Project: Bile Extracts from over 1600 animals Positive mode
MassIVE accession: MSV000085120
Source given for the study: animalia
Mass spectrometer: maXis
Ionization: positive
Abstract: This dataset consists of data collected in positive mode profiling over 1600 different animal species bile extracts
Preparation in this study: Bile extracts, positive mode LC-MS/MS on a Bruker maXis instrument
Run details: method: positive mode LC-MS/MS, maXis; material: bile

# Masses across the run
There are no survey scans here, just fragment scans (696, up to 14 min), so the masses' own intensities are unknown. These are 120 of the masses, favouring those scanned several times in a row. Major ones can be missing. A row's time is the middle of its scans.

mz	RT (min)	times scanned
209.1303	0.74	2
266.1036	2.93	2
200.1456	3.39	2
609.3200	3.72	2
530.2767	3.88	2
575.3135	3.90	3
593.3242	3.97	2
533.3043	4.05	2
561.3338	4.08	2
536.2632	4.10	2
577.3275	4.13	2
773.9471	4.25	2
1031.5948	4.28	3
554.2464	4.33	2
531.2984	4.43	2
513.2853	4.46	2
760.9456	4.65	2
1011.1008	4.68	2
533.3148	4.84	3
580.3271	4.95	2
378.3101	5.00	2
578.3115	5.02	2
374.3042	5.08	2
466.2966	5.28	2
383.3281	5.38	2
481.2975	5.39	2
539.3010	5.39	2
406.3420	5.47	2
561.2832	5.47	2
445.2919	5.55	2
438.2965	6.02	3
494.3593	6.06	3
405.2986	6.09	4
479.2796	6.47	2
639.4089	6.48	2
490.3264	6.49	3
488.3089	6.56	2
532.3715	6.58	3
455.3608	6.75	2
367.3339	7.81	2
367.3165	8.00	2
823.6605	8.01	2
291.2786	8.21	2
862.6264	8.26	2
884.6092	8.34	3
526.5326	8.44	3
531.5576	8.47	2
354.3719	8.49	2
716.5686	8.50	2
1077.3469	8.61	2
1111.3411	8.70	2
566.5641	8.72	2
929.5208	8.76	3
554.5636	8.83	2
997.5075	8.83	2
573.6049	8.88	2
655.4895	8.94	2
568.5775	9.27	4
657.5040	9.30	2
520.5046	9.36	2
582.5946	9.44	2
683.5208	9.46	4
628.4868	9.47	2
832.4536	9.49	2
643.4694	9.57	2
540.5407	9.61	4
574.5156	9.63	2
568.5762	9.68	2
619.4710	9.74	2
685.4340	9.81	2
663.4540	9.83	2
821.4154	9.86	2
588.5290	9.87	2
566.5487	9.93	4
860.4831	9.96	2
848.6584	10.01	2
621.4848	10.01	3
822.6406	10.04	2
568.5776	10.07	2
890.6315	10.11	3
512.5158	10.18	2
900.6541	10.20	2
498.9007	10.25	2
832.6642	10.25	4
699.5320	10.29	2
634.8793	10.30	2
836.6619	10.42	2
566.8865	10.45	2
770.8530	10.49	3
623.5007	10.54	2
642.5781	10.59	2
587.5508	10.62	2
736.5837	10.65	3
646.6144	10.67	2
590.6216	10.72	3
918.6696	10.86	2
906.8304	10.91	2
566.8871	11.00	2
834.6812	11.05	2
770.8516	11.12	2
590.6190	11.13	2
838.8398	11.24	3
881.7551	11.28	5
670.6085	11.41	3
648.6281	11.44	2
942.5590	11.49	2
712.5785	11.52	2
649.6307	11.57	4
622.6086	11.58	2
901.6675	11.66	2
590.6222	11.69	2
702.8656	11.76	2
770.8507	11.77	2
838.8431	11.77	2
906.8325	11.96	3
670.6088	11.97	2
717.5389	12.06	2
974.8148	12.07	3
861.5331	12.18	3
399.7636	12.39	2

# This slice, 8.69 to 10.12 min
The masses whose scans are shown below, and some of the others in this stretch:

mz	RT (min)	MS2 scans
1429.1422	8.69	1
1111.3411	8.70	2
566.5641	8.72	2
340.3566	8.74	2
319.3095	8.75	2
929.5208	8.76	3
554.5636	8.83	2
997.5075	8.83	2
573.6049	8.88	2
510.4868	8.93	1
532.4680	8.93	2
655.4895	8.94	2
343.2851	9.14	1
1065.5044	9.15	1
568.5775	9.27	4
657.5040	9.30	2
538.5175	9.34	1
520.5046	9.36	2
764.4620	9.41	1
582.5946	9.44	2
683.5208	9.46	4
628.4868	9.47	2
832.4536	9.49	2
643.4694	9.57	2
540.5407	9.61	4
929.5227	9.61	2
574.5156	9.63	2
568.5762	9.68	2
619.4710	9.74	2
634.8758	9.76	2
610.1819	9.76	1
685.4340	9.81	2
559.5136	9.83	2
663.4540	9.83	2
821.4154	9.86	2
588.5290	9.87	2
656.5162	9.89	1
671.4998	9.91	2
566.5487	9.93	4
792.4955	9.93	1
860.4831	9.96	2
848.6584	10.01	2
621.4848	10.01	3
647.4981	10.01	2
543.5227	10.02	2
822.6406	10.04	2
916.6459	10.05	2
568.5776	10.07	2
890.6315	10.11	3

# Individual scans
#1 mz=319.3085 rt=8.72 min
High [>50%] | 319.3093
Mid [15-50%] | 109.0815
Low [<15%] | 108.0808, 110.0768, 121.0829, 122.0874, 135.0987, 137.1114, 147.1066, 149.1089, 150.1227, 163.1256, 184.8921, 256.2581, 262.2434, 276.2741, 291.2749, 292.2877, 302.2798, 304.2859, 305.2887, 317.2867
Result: Tentative composition C21H39N2+. A better scan would help confirm this.

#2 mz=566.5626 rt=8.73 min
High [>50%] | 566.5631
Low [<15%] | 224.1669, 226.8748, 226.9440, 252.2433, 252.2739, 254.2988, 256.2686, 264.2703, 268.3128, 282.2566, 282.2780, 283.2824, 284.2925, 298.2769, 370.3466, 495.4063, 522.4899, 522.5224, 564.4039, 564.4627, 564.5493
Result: Candidate ion formulas, none certain: C40H72N+, score 0.18.

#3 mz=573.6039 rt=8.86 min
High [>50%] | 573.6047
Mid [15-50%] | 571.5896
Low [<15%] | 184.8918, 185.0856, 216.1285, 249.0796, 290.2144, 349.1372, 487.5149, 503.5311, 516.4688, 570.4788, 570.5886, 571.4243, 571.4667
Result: Candidate ion formulas, none certain: C39H77N2+, score 0.11.

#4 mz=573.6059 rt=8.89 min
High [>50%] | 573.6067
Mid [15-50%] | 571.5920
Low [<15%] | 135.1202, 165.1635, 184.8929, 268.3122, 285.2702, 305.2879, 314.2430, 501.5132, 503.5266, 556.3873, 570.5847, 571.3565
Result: Candidate ion formulas, none certain: C39H77N2+, score 0.73. If C39H77N2+: fragment formulas: 503.5266 C34H67N2+, 501.5132 C34H65N2+, 165.1635 C12H21+.

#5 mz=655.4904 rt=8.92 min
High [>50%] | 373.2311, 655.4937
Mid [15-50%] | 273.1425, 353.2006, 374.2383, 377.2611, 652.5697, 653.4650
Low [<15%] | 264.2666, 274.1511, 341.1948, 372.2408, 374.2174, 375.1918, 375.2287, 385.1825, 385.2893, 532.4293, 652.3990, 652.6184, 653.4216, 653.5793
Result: Tentative composition C39H68NaO6+. A better scan would help confirm this. Some main peaks are unassigned, so the spectrum may be mixed.

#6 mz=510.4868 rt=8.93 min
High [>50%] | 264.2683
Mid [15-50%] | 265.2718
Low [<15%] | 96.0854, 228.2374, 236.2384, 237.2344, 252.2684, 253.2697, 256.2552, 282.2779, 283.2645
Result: Fragments are those of a ceramide. Mass fits Cer 18:1;O2/14:0, C32H63NO3, as [M+H]+.
Peak assignments:
  283.2645 = C18H35O2+
  282.2779 = C18H36NO+
  264.2683 = C18H34N+
  252.2684 = C17H34N+
  236.2384 = C16H30N+

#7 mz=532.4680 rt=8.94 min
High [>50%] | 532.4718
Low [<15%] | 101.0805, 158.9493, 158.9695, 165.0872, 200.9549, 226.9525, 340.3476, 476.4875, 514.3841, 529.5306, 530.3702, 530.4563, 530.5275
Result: Appears at about the same time as scan 6, and the two masses fit one molecule, C32H63NO3, as [M+H]+ there and [M+Na]+ here. Going by this scan only: Tentative composition C34H62NO3+. A better scan would help confirm this.

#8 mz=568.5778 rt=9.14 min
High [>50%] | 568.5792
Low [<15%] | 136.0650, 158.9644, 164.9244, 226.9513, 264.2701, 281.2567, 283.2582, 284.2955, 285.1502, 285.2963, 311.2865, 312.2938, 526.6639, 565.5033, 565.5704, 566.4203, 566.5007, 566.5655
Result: Likely inorganic or metal-containing ion. A better scan would help confirm this. (p = 0.74)

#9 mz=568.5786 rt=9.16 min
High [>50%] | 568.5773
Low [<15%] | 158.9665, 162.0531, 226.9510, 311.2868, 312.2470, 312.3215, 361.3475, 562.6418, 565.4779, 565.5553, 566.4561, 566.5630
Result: Likely inorganic or metal-containing ion. A better scan would help confirm this. (p = 0.73)

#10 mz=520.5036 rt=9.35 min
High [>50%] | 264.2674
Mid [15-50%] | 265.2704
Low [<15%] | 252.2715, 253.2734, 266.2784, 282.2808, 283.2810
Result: Probably Cer 34:1;O2, C34H67NO3, as [M+H-H2O]+. (p = 0.76).
Peak assignments:
  282.2808 = C18H36NO+
  264.2674 = C18H34N+

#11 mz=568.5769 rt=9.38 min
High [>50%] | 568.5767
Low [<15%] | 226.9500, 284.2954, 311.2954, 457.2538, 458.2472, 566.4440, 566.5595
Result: Likely inorganic or metal-containing ion. A better scan would help confirm this. (p = 0.71)

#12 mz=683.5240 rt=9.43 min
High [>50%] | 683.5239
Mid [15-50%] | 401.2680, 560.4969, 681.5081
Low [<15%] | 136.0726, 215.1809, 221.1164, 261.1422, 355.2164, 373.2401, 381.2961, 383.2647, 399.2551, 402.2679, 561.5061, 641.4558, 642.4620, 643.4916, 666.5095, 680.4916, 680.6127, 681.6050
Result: Tentative composition C43H71O6+. (p = 0.52).
Peak assignments:
  683.5239 = precursor
  643.4916 = C40H67O6+ (loss of C3H4)
  560.4969 = C40H64O+•
  401.2680 = C25H37O4+
  399.2551 = C25H35O4+
  373.2401 = C23H33O4+
  221.1164 = C13H17O3+
  215.1809 = C16H23+

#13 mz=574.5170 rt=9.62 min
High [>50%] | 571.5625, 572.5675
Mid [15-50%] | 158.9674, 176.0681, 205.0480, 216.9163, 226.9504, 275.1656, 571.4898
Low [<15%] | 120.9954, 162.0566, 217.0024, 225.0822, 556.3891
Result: Tentative composition C35H69NNaO3+. Another ion of the same compound would help confirm this.

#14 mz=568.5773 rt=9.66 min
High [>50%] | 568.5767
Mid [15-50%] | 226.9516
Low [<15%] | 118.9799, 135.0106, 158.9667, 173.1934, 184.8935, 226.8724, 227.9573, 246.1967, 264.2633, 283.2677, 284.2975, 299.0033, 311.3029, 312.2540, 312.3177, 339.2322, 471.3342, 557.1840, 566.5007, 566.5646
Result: Likely inorganic or metal-containing ion. A better scan would help confirm this. (p = 0.56)

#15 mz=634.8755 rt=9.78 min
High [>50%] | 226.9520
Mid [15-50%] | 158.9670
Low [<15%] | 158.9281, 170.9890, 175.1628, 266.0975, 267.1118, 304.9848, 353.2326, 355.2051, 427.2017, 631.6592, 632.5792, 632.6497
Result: Likely salt cluster ion. (p = 0.80)

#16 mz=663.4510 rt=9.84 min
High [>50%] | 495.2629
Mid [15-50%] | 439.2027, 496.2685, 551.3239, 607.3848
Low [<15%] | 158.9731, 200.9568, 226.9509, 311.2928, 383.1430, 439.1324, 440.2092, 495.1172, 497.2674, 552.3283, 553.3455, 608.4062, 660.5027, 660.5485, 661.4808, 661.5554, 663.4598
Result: [M+H]+ of C42H63O4P, probably Tris(2,4-di-tert-butylphenyl)phosphate, CC(C)(C)c1ccc(OP(=O)(Oc2ccc(C(C)(C)C)cc2C(C)(C)C)Oc2ccc(C(C)(C)C)cc2C(C)(C)C)c(C(C)(C)C)c1. (p = 0.81).
Peak assignments:
  663.4598 = precursor
  553.3455 = C34H50O4P+
  495.2629 = C30H40O4P+
  439.2027 = C26H32O4P+
  383.1430 = C22H24O4P+
Structure candidates for C42H63O4P [M+H]+, most likely first:
  0.81 Tris(2,4-di-tert-butylphenyl)phosphate, CC(C)(C)c1ccc(OP(=O)(Oc2ccc(C(C)(C)C)cc2C(C)(C)C)Oc2ccc(C(C)(C)C)cc2C(C)(C)C)c(C(C)(C)C)c1
  0.19 not listed

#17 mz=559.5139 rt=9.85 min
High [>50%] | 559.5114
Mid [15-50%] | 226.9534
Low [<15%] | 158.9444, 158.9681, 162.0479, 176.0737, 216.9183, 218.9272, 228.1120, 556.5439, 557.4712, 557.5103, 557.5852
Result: Likely inorganic or metal-containing ion. A better scan would help confirm this. (p = 0.72)

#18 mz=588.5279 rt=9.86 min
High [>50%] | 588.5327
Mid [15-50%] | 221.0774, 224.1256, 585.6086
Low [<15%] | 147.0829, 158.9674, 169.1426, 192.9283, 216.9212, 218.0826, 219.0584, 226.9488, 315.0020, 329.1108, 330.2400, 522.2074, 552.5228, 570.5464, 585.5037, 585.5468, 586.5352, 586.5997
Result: Tentative composition C36H71NNaO3+. Another ion of the same compound would help confirm this.

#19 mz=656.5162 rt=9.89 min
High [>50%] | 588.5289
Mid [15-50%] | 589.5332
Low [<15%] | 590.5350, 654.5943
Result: Likely inorganic or metal-containing ion. (p = 0.80)

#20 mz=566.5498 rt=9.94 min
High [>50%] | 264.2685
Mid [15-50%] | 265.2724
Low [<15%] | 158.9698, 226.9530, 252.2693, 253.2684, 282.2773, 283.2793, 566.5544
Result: Lipid: Cer 18:1;O2/18:0 (C36H71NO3, [M+H]+). Double-bond positions are not determined.
Peak assignments:
  566.5544 = precursor
  282.2773 = C18H36NO+
  264.2685 = C18H34N+
  252.2693 = C17H34N+

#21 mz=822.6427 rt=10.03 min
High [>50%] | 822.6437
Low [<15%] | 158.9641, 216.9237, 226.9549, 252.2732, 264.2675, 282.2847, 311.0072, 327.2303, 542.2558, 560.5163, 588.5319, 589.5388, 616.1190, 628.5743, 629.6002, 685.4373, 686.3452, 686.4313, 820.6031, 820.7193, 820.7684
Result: A weak lead: HexCer 40:1;O3, C46H89NO9, [M+Na]+.

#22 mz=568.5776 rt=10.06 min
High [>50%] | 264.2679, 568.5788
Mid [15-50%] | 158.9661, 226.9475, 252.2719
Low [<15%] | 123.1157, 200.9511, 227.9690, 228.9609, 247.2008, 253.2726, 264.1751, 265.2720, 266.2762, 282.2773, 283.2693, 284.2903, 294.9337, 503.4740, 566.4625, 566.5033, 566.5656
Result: Likely inorganic or metal-containing ion. A better scan would help confirm this. (p = 0.64)

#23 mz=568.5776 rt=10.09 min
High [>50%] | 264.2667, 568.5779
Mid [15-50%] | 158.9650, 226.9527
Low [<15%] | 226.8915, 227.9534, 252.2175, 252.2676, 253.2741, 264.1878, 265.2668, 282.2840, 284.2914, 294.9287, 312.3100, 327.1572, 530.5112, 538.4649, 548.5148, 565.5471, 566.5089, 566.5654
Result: Likely inorganic or metal-containing ion. A better scan would help confirm this. (p = 0.58)

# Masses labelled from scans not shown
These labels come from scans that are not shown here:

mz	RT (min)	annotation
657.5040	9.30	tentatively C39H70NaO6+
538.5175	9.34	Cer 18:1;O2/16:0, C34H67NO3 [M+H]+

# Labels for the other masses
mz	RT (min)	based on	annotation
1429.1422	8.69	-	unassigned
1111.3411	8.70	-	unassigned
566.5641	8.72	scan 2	unassigned
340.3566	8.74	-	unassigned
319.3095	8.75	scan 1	tentatively C21H39N2+
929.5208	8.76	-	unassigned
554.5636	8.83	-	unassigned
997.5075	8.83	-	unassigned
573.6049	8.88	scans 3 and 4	unassigned
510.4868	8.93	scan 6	Cer 18:1;O2/14:0, C32H63NO3 [M+H]+
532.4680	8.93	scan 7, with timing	tentatively C34H62NO3+, though it may just be [M+Na]+ of the molecule that gives 510.4868 (Cer 18:1;O2/14:0)
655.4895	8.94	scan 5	tentatively C39H68NaO6+ (the spectrum may be mixed)
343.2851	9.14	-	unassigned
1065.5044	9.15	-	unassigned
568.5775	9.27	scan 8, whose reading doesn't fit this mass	unassigned
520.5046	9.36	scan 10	likely Cer 34:1;O2, C34H67NO3 [M+H-H2O]+
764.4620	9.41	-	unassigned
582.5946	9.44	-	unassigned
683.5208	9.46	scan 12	tentatively C43H71O6+
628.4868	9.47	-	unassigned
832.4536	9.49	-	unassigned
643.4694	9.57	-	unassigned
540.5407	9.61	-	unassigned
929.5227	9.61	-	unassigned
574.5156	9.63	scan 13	tentatively C35H69NNaO3+
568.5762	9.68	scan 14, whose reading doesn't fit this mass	unassigned
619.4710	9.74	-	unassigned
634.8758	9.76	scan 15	probably a salt cluster ion
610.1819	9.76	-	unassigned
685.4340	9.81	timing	probably [M+Na]+ of the molecule that gives 663.4540 (likely Tris(2,4-di-tert-butylphenyl)phosphate), usually a lab contaminant
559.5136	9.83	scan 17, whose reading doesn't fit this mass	unassigned
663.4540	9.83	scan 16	likely Tris(2,4-di-tert-butylphenyl)phosphate, C42H63O4P [M+H]+, usually a lab contaminant
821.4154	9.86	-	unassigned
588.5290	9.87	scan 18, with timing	probably [M+Na]+ of the molecule that gives 566.5487 (Cer 18:1;O2/18:0)
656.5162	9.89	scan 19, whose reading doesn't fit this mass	unassigned
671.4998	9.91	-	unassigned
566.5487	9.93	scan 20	Cer 18:1;O2/18:0, C36H71NO3 [M+H]+
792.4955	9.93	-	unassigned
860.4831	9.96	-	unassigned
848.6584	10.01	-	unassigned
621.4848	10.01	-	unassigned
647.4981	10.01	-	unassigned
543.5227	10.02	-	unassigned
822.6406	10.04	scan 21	tentatively HexCer 40:1;O3, C46H89NO9 [M+Na]+
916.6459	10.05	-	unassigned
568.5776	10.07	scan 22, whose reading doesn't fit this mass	unassigned
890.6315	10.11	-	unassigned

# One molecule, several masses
- At 9.83 min, 2 masses probably come from one molecule, likely Tris(2,4-di-tert-butylphenyl)phosphate (C42H63O4P), usually a lab contaminant: 663.4540 [M+H]+ and 685.4340 [M+Na]+.
- At 9.93 min, 2 masses probably come from one molecule, Cer 18:1;O2/18:0 (C36H71NO3): 566.5487 [M+H]+ and 588.5290 [M+Na]+.